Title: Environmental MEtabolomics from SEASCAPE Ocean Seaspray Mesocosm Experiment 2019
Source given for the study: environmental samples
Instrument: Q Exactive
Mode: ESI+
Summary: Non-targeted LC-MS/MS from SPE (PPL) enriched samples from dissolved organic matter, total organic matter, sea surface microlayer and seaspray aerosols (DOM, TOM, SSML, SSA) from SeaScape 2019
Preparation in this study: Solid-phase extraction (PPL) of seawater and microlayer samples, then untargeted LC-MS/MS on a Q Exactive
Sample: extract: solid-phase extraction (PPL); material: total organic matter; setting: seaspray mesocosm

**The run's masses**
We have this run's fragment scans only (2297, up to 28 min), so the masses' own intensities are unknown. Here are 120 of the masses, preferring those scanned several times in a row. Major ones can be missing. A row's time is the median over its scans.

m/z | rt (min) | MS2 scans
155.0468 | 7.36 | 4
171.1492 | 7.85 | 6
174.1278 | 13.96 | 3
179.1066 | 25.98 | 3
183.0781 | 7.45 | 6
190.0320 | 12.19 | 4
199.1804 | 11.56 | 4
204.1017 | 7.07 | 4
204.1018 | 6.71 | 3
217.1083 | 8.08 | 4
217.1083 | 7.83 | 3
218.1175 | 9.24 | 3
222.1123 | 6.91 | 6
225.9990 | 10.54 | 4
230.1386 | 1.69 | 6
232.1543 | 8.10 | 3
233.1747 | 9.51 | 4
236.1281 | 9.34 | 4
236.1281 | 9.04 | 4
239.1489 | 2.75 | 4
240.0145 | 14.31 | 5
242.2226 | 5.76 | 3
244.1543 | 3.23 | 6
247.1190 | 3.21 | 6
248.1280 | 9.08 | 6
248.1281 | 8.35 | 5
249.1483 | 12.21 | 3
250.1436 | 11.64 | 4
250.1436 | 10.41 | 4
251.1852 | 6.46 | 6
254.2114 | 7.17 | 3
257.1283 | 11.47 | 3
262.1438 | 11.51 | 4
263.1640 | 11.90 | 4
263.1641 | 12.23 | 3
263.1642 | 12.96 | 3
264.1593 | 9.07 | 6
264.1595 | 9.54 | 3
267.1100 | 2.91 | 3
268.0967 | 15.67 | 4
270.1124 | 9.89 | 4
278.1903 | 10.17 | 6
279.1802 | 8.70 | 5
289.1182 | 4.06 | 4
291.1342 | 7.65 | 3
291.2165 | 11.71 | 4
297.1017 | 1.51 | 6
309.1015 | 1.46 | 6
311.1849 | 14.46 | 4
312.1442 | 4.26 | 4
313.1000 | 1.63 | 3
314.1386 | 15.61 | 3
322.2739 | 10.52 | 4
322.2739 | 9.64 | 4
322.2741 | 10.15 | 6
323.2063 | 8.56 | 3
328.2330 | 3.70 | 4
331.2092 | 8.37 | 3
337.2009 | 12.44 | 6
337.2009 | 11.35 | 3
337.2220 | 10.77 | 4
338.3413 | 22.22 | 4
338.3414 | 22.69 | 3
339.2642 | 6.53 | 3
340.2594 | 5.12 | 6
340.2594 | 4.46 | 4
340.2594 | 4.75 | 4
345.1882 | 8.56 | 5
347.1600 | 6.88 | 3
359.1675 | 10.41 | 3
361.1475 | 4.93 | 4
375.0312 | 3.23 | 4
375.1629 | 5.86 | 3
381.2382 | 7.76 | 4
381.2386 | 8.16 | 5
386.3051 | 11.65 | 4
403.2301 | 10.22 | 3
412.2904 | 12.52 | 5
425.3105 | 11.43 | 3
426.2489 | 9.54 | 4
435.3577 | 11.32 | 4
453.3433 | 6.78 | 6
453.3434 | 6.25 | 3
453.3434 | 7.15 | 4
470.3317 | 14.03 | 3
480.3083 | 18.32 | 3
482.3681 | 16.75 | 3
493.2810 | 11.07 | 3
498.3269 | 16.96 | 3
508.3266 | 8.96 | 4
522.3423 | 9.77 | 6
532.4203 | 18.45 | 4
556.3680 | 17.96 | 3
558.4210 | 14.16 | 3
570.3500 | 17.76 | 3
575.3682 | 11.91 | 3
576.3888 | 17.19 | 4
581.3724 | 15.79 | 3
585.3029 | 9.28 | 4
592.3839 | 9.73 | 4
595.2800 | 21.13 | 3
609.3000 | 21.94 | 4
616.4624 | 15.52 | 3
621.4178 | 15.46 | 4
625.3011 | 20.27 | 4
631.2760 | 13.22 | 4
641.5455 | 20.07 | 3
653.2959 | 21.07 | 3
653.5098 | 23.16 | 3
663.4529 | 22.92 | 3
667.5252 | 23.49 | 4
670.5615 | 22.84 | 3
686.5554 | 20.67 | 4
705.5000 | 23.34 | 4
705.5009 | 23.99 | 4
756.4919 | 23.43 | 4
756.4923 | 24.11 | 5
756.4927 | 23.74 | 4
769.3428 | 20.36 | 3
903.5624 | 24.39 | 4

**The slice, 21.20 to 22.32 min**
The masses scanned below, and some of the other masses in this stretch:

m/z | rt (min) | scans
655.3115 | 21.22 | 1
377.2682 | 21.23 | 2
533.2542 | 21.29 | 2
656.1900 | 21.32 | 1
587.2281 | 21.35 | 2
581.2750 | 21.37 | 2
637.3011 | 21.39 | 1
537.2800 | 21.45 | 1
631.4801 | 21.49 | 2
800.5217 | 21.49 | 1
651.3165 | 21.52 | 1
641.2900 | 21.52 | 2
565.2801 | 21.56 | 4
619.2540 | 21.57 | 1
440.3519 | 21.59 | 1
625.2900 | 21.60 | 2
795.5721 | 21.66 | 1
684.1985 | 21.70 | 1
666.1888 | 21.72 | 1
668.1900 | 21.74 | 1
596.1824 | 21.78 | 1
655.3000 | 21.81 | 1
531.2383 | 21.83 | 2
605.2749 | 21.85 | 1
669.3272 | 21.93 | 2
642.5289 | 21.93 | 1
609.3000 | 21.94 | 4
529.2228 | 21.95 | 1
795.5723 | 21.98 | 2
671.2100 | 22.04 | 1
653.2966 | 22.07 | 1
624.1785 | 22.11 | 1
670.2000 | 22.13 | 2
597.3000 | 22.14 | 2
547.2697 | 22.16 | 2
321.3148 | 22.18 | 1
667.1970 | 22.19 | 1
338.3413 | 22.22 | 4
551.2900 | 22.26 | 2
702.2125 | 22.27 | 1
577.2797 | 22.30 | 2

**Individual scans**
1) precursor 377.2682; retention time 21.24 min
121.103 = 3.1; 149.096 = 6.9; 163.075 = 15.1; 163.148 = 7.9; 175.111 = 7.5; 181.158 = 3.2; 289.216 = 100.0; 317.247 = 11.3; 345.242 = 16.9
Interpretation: Ion C23H37O4+, likely [M+H]+ of C23H36O4; structure open.
Peaks: m/z 345.242 C22H33O3+ (loss of CH4O); m/z 317.247 C21H33O2+ (loss of C2H4O2); m/z 289.216 C19H29O2+ (loss of C4H8O2); m/z 175.111 C12H15O+; m/z 163.148 C12H19+; m/z 163.075 C10H11O2+; m/z 149.096 C10H13O+

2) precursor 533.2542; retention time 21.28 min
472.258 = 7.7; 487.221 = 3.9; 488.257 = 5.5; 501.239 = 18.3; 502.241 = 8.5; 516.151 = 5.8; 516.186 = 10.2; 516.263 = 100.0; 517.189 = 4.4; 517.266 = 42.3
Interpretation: Tentative composition C33H33N4O3+. A better scan would help confirm this. Much of the strong signal is not assigned to this ion.

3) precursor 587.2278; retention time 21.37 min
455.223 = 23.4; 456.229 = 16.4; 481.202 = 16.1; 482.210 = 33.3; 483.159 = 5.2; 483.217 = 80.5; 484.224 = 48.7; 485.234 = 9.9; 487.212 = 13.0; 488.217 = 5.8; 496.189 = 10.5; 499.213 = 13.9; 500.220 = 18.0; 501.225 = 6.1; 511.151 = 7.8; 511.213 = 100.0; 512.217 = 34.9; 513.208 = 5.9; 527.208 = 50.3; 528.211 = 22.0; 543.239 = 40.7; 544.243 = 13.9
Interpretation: Tentative composition C35H31N4O5+. A better scan would help confirm this.
Ranked candidates for C35H30N4O5 [M+H]+: C=CC1=C(C)c2cc3[nH]c(c(C=CC(=O)O)c3C)c3c4nc(cc5[nH]c(cc1n2)c(C)c5C=C)C(C)=C4C(=O)C3C(=O)OC 27%; not listed 73%
Peaks: m/z 543.239 C34H31N4O3+ (loss of CO2); m/z 527.208 C33H27N4O3+ (loss of C2H4O2); m/z 511.213 C33H27N4O2+ (loss of C2H4O3); m/z 500.220 C32H28N4O2+•; m/z 499.213 C32H27N4O2+ (loss of C3H4O3); m/z 496.189 C34H26NO3+ (loss of CH5N3O2); m/z 487.212 C31H27N4O2+ (loss of C4H4O3); m/z 485.234 C32H29N4O+ (loss of C3H2O4); m/z 481.202 C32H25N4O+ (loss of C3H6O4); m/z 456.229 C31H28N4+•

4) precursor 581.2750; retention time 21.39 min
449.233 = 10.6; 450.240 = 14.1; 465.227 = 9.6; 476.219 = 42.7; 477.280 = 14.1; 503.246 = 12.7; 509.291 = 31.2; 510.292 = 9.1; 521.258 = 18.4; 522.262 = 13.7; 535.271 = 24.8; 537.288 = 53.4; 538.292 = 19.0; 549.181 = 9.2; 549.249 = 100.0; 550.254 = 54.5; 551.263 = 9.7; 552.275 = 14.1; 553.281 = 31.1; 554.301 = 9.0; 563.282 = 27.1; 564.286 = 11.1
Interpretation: Ion C34H37N4O5+, likely [M+H]+ of C34H36N4O5; structure open. Class: Tetrapyrroles and derivatives.
Peaks: m/z 553.281 C33H37N4O4+ (loss of CO); m/z 551.263 C33H35N4O4+ (loss of CH2O); m/z 549.249 C33H33N4O4+ (loss of CH4O); m/z 535.271 C33H35N4O3+ (loss of CH2O2); m/z 509.291 C32H37N4O2+ (loss of C2O3); m/z 476.219 C27H30N3O5+ (loss of C7H7N); m/z 465.227 C29H29N4O2+ (loss of C5H8O3)

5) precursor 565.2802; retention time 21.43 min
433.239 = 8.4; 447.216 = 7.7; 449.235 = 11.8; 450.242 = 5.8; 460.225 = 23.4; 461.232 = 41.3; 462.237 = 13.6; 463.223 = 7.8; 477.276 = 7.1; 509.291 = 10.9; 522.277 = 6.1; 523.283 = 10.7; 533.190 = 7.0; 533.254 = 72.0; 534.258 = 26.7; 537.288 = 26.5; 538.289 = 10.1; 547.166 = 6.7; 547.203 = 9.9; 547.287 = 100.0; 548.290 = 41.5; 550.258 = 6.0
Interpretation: Tentative composition C34H37N4O4+.

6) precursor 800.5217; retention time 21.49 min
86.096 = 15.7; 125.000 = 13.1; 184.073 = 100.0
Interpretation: Tentative composition C44H76NNaO8P+. Class: Glycerophospholipids.
Peaks: m/z 86.096 C5H12N+

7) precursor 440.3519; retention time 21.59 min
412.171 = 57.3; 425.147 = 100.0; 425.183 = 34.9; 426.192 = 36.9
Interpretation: Ion formula C29H46NO2+; adduct and structure open. A better scan would help confirm this.

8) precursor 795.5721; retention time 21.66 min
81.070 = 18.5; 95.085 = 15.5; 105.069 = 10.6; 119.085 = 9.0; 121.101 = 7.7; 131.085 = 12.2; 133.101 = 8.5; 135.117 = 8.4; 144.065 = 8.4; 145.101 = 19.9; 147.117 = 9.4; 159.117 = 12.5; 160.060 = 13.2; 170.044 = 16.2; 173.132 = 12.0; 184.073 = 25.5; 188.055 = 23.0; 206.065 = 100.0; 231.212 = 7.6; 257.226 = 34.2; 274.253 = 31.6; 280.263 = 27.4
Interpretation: By mass alone: 173.132 C13H17+, 160.060 C6H10NO4+, 159.117 C12H15+, 147.117 C11H15+, 145.101 C11H13+, 135.117 C10H15+, 133.101 C10H13+, 131.085 C10H11+, 121.101 C9H13+, 119.085 C9H11+, 105.069 C8H9+, 95.085 C7H11+, 81.070 C6H9+. No formula scored well. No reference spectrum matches.

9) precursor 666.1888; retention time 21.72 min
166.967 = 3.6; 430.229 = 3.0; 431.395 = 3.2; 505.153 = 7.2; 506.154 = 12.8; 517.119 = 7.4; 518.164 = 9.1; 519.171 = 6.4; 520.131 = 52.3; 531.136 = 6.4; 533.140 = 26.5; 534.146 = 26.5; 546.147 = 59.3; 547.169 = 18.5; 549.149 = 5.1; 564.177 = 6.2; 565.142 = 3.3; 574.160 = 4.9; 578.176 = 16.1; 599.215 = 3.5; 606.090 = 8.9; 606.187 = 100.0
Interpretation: Precursor loses C5H8O4 to 534.146, C6H10O4 to 520.131. Tentative formulas, best first: C23H40NO19S+, score 0.29. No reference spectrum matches.

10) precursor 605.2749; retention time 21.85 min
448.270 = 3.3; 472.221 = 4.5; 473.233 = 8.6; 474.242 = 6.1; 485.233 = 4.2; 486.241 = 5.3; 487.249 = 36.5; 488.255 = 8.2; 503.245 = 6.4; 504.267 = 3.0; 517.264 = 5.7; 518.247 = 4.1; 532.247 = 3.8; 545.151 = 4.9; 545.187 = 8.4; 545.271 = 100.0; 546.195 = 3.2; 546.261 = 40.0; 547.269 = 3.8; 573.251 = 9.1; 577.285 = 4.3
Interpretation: Tentative formulas, best first: C30H46NaO9S+, score 0.14. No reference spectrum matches.

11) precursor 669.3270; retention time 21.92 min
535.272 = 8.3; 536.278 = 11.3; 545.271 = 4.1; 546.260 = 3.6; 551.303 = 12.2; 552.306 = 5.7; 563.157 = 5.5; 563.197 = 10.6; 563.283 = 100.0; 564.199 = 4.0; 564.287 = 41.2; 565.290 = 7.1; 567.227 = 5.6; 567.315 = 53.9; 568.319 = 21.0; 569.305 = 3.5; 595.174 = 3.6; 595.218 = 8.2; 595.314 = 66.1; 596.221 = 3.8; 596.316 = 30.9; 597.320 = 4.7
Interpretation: Ion formula C38H45N4O7+; adduct and structure open. A better scan would help confirm this.

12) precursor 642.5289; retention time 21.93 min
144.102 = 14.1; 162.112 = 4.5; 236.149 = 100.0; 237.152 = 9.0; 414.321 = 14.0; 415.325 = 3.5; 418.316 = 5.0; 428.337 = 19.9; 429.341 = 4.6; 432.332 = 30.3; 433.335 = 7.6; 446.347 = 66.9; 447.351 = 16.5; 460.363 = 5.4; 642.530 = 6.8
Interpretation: Fragments are those of a DGTS or DGTA betaine lipid. Mass fits DGTS 27:0, C37H71NO7, as [M+H]+.
Peaks: m/z 642.530 C37H72NO7+ (precursor); m/z 460.363 C25H50NO6+ (loss of C12H22O); m/z 446.347 C24H48NO6+ (loss of C13H24O); m/z 432.332 C23H46NO6+; m/z 428.337 C24H46NO5+; m/z 418.316 C22H44NO6+; m/z 414.321 C23H44NO5+; m/z 236.149 C10H22NO5+; m/z 162.112 C7H16NO3+; m/z 144.102 C7H14NO2+

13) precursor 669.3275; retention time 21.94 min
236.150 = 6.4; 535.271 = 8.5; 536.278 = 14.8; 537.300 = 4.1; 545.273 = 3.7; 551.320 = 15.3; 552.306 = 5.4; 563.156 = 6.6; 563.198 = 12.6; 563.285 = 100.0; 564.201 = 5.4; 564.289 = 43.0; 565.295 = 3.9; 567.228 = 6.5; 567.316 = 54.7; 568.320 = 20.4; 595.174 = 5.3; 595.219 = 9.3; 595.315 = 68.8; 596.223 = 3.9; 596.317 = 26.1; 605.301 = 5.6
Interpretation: Ion C38H45N4O7+, likely [M+H]+ of C38H44N4O7; structure open. Class: Tetrapyrroles and derivatives. A better scan would help confirm this.
Ranked candidates for C38H44N4O7 [M+H]+: CCc1c(C)c2[nH]c1=Cc1[nH]c3c(c1C)C(=O)C(C)(C(=O)OC)C3=C1NC(=Cc3[nH]c(c(CC(=O)OC)c3C)C=2)C(C)C1CCC(=O)OC 19%; not listed 81%
Peaks: m/z 595.315 C37H43N2O5+ (loss of CH2N2O2); m/z 563.285 C31H39N4O6+ (loss of C7H6O); m/z 536.278 C35H38NO4+ (loss of C3H7N3O3); m/z 236.150 C10H22NO5+

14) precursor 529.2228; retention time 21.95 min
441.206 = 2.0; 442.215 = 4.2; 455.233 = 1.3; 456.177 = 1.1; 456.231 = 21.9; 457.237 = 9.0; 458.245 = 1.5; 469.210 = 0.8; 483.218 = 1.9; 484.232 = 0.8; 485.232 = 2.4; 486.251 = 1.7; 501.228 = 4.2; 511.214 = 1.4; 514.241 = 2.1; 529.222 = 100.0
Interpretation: [M+H]+ of C33H28N4O3; a weak lead is Cc1cc(C)c(-c2c3nc(cc4nc(cc5[nH]c(c6c7[nH]c2cc7C(=O)OC6=O)CC5(C)C)C=C4)C=C3)c(C)c1 or something close to it.
Ranked candidates for C33H28N4O3 [M+H]+: Cc1cc(C)c(-c2c3nc(cc4nc(cc5[nH]c(c6c7[nH]c2cc7C(=O)OC6=O)CC5(C)C)C=C4)C=C3)c(C)c1 30%; C=CC1=C(C)C2=NC1=CC1=NC(=CC3=NC4=C(C(=O)OC(=O)C4=C3C)C3=NC(=C2)C(C)=C3C=CC)C(CC)=C1C (in silico) 3%; not listed 67%
Peaks: m/z 529.222 C33H29N4O3+ (precursor); m/z 501.228 C32H29N4O2+ (loss of CO); m/z 485.232 C32H29N4O+ (loss of CO2); m/z 483.218 C32H27N4O+ (loss of CH2O2); m/z 457.237 C31H29N4+ (loss of C2O3); m/z 456.231 C31H28N4+•; m/z 441.206 C30H25N4+ (loss of C3H4O3)

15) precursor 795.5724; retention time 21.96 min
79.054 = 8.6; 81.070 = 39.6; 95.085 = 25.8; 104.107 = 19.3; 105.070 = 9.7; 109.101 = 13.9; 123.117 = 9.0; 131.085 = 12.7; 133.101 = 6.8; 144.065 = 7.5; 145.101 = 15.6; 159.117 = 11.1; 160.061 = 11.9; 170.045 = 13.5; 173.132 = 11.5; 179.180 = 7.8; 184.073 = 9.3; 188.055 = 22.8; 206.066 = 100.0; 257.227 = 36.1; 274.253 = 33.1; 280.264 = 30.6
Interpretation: By mass alone: 173.132 C13H17+, 170.045 C7H8NO4+, 160.061 C6H10NO4+, 159.117 C12H15+, 145.101 C11H13+, 144.065 C6H10NO3+, 133.101 C10H13+, 131.085 C10H11+, 123.117 C9H15+, 109.101 C8H13+, 105.070 C8H9+, 104.107 C5H14NO+, 95.085 C7H11+, 81.070 C6H9+, 79.054 C6H7+. Possible markers: 104.107 (choline). No formula scored well. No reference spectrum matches.

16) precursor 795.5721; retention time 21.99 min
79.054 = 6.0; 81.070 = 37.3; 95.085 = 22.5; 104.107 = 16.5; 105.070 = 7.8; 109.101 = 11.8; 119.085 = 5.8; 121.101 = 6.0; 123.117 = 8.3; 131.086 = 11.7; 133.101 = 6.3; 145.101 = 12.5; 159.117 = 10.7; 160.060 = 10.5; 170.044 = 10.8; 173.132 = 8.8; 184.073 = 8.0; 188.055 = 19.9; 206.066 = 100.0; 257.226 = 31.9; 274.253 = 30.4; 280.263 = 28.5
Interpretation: By mass alone: 173.132 C13H17+, 160.060 C6H10NO4+, 159.117 C12H15+, 145.101 C11H13+, 133.101 C10H13+, 131.086 C10H11+, 123.117 C9H15+, 121.101 C9H13+, 119.085 C9H11+, 109.101 C8H13+, 105.070 C8H9+, 104.107 C5H14NO+, 95.085 C7H11+, 81.070 C6H9+, 79.054 C6H7+. Possible markers: 104.107 (choline). No formula scored well. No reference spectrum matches.

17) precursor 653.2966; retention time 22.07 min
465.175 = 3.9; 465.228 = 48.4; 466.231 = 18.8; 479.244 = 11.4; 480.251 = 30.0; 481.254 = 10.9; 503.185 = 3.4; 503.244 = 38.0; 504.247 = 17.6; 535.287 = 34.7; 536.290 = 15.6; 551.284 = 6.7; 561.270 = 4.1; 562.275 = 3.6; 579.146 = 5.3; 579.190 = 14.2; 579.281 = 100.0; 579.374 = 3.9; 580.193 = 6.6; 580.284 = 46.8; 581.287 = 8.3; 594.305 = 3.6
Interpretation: Tentative composition C37H41N4O7+. A better scan would help confirm this.

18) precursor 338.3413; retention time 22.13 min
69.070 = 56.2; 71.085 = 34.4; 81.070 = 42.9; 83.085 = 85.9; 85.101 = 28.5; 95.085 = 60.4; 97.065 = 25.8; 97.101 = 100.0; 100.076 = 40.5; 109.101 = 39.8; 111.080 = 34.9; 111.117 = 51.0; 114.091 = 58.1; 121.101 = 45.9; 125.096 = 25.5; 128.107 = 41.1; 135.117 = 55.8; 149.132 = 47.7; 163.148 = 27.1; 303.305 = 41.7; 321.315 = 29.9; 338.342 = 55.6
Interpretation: Ion C22H44NO+, likely [M+H]+ of C22H43NO; structure open. Class: Fatty Acyls.
Peaks: m/z 338.342 C22H44NO+ (precursor); m/z 321.315 C22H41O+ (loss of NH3); m/z 303.305 C22H39+ (loss of H2O + NH3); m/z 163.148 C12H19+; m/z 149.132 C11H17+; m/z 135.117 C10H15+; m/z 128.107 C7H14NO+; m/z 125.096 C8H13O+; m/z 121.101 C9H13+; m/z 114.091 C6H12NO+; m/z 111.117 C8H15+; m/z 111.080 C7H11O+; m/z 109.101 C8H13+; m/z 100.076 C5H10NO+; m/z 97.101 C7H13+; m/z 97.065 C6H9O+; m/z 95.085 C7H11+; m/z 85.101 C6H13+; m/z 83.085 C6H11+; m/z 81.070 C6H9+; m/z 71.085 C5H11+; m/z 69.070 C5H9+

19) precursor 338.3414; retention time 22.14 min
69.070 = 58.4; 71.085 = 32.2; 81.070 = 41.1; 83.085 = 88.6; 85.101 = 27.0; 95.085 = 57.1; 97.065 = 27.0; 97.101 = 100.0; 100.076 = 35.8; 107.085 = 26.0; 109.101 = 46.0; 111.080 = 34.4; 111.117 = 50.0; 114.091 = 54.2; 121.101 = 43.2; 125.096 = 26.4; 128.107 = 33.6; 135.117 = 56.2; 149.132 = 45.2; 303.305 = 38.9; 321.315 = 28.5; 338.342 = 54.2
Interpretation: Ion C22H44NO+, likely [M+H]+ of C22H43NO; structure open. Class: Fatty Acyls.
Peaks: m/z 338.342 C22H44NO+ (precursor); m/z 321.315 C22H41O+ (loss of NH3); m/z 303.305 C22H39+ (loss of H2O + NH3); m/z 149.132 C11H17+; m/z 135.117 C10H15+; m/z 128.107 C7H14NO+; m/z 125.096 C8H13O+; m/z 121.101 C9H13+; m/z 114.091 C6H12NO+; m/z 111.117 C8H15+; m/z 111.080 C7H11O+; m/z 109.101 C8H13+; m/z 107.085 C8H11+; m/z 100.076 C5H10NO+; m/z 97.101 C7H13+; m/z 97.065 C6H9O+; m/z 95.085 C7H11+; m/z 85.101 C6H13+; m/z 83.085 C6H11+; m/z 81.070 C6H9+; m/z 71.085 C5H11+; m/z 69.070 C5H9+

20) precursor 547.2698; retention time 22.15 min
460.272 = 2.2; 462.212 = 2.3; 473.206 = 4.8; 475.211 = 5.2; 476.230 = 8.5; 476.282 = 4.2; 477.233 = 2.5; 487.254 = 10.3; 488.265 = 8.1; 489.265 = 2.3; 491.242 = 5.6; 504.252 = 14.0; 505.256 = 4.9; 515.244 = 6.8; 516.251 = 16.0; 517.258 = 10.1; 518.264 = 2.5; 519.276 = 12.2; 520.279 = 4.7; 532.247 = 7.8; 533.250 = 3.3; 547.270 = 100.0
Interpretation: Tentative composition C34H35N4O3+.
Ranked candidates for C34H34N4O3 [M+H]+: C=CC1=C(C)C2=NC1=CC1=NC(=CC3=C(C)C4=C(O)C5(OC)C(=O)CCC6C(=C5C4=N3)NC(=C2)C6C)C(CC)=C1C 26%; C=CC1=C(C)C2=NC1=CC1=NC(=CC3=C(C)C4=C(O)C5(O)C(=O)CCC6C(=C5C4=N3)NC(=C2)C6(C)C)C(CC)=C1C 12%; not listed 62%
Peaks: m/z 547.270 C34H35N4O3+ (precursor); m/z 532.247 C33H32N4O3+•; m/z 519.276 C33H35N4O2+ (loss of CO); m/z 517.258 C33H33N4O2+ (loss of CH2O); m/z 516.251 C33H32N4O2+•; m/z 515.244 C33H31N4O2+ (loss of CH4O); m/z 491.242 C31H31N4O2+ (loss of C3H4O); m/z 475.211 C30H27N4O2+ (loss of C4H8O)

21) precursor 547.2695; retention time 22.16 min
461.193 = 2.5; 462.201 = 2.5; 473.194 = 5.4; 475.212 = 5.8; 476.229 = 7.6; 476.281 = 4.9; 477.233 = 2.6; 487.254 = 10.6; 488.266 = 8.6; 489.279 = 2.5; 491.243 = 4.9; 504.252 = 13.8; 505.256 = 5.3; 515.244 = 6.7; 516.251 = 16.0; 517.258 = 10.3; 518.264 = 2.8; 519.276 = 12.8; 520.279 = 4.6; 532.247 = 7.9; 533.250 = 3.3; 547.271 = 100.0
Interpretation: Tentative composition C34H35N4O3+.

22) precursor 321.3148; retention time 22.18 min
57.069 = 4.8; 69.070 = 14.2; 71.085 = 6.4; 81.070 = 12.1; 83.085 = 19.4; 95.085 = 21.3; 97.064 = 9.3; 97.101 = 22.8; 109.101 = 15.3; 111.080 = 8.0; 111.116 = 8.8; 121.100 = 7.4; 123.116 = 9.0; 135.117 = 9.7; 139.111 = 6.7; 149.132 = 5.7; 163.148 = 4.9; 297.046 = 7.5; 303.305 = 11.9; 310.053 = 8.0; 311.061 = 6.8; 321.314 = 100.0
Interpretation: Appears at about the same time as scan 18, and together they fit one molecule, C22H43NO, as [M+H]+ there and [M+H-NH3]+ here. So this ion is probably C22H41O+.
Peaks: m/z 321.314 C22H41O+ (precursor); m/z 303.305 C22H39+ (loss of H2O); m/z 163.148 C12H19+ (loss of C10H22O); m/z 149.132 C11H17+ (loss of C11H24O); m/z 139.111 C9H15O+ (loss of C13H26); m/z 135.117 C10H15+ (loss of C12H26O); m/z 123.116 C9H15+ (loss of C13H26O); m/z 121.100 C9H13+; m/z 111.116 C8H15+; m/z 111.080 C7H11O+; m/z 109.101 C8H13+; m/z 97.101 C7H13+; m/z 97.064 C6H9O+; m/z 95.085 C7H11+; m/z 83.085 C6H11+; m/z 81.070 C6H9+; m/z 71.085 C5H11+; m/z 69.070 C5H9+; m/z 57.069 C4H9+

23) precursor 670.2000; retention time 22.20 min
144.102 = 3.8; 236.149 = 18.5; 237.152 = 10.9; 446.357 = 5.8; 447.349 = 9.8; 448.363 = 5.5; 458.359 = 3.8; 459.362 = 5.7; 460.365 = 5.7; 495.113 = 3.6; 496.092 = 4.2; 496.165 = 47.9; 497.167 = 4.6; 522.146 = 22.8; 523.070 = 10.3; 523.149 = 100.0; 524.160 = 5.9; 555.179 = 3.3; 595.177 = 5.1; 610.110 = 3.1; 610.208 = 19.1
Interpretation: Tentative formulas, best first: C26H40NO17S+, score 0.29. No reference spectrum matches.

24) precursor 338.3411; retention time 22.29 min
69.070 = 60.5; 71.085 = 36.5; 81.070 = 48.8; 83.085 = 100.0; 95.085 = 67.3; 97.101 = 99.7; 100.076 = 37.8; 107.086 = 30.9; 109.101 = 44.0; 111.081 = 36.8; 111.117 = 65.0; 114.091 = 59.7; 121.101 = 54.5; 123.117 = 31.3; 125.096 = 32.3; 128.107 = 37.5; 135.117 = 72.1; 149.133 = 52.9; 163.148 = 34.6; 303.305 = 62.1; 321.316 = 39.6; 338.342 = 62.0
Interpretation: C22H43NO, seen as [M+H]+: FA 22:1 amide. Double-bond position and branching are not determined. Belongs to fatty acid amide.
Peaks: m/z 338.342 C22H44NO+ (precursor); m/z 321.316 C22H41O+ (loss of NH3); m/z 303.305 C22H39+ (loss of H2O + NH3); m/z 163.148 C12H19+; m/z 149.133 C11H17+; m/z 135.117 C10H15+; m/z 128.107 C7H14NO+; m/z 125.096 C8H13O+; m/z 123.117 C9H15+; m/z 121.101 C9H13+; m/z 114.091 C6H12NO+; m/z 111.117 C8H15+; m/z 111.081 C7H11O+; m/z 109.101 C8H13+; m/z 107.086 C8H11+; m/z 100.076 C5H10NO+; m/z 97.101 C7H13+; m/z 95.085 C7H11+; m/z 83.085 C6H11+; m/z 81.070 C6H9+; m/z 71.085 C5H11+; m/z 69.070 C5H9+

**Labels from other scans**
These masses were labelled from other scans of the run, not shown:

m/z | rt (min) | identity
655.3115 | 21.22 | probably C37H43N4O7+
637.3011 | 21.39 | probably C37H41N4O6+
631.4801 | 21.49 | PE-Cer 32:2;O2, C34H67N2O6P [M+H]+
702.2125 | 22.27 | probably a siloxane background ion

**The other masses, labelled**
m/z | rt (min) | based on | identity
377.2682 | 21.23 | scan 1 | probably C23H36O4 [M+H]+
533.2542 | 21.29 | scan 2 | tentatively C33H33N4O3+ (the spectrum may be mixed)
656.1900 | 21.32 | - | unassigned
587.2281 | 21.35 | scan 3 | tentatively C35H31N4O5+
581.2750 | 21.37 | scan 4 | probably C34H36N4O5 [M+H]+
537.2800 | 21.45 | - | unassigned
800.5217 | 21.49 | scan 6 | tentatively C44H76NNaO8P+
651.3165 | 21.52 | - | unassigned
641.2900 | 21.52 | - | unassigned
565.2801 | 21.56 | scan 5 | tentatively C34H37N4O4+
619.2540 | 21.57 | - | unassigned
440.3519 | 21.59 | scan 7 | probably C29H46NO2+
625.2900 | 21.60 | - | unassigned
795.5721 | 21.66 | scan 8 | unassigned
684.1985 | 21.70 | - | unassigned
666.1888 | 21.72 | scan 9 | unassigned
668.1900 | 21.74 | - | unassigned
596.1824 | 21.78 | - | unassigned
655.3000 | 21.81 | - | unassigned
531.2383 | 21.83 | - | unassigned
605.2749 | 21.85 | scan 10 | unassigned
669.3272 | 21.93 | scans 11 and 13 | probably C38H44N4O7 [M+H]+
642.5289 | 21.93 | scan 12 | DGTS 27:0, C37H71NO7 [M+H]+
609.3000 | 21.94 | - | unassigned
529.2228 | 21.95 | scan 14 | tentatively Cc1cc(C)c(-c2c3nc(cc4nc(cc5[nH]c(c6c7[nH]c2cc7C(=O)OC6=O)CC5(C)C)C=C4)C=C3)c(C)c1 or an isomer, C33H28N4O3 [M+H]+
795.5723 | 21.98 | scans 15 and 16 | unassigned
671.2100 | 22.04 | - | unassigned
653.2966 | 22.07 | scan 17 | tentatively C37H41N4O7+
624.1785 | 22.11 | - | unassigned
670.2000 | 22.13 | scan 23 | unassigned
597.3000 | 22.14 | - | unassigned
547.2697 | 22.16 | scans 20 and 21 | tentatively C34H35N4O3+
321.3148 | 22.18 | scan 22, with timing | probably [M+H-NH3]+ of the molecule that gives 338.3413 (putatively FA 22:1 amide), usually a lab contaminant
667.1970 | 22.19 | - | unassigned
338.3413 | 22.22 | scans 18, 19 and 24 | putatively FA 22:1 amide, C22H43NO [M+H]+, usually a lab contaminant
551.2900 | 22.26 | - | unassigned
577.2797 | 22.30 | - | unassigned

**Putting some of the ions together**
- At 22.22 min, 2 masses probably come from one molecule, putatively FA 22:1 amide (C22H43NO), usually a lab contaminant: 338.3413 [M+H]+ and 321.3148 [M+H-NH3]+.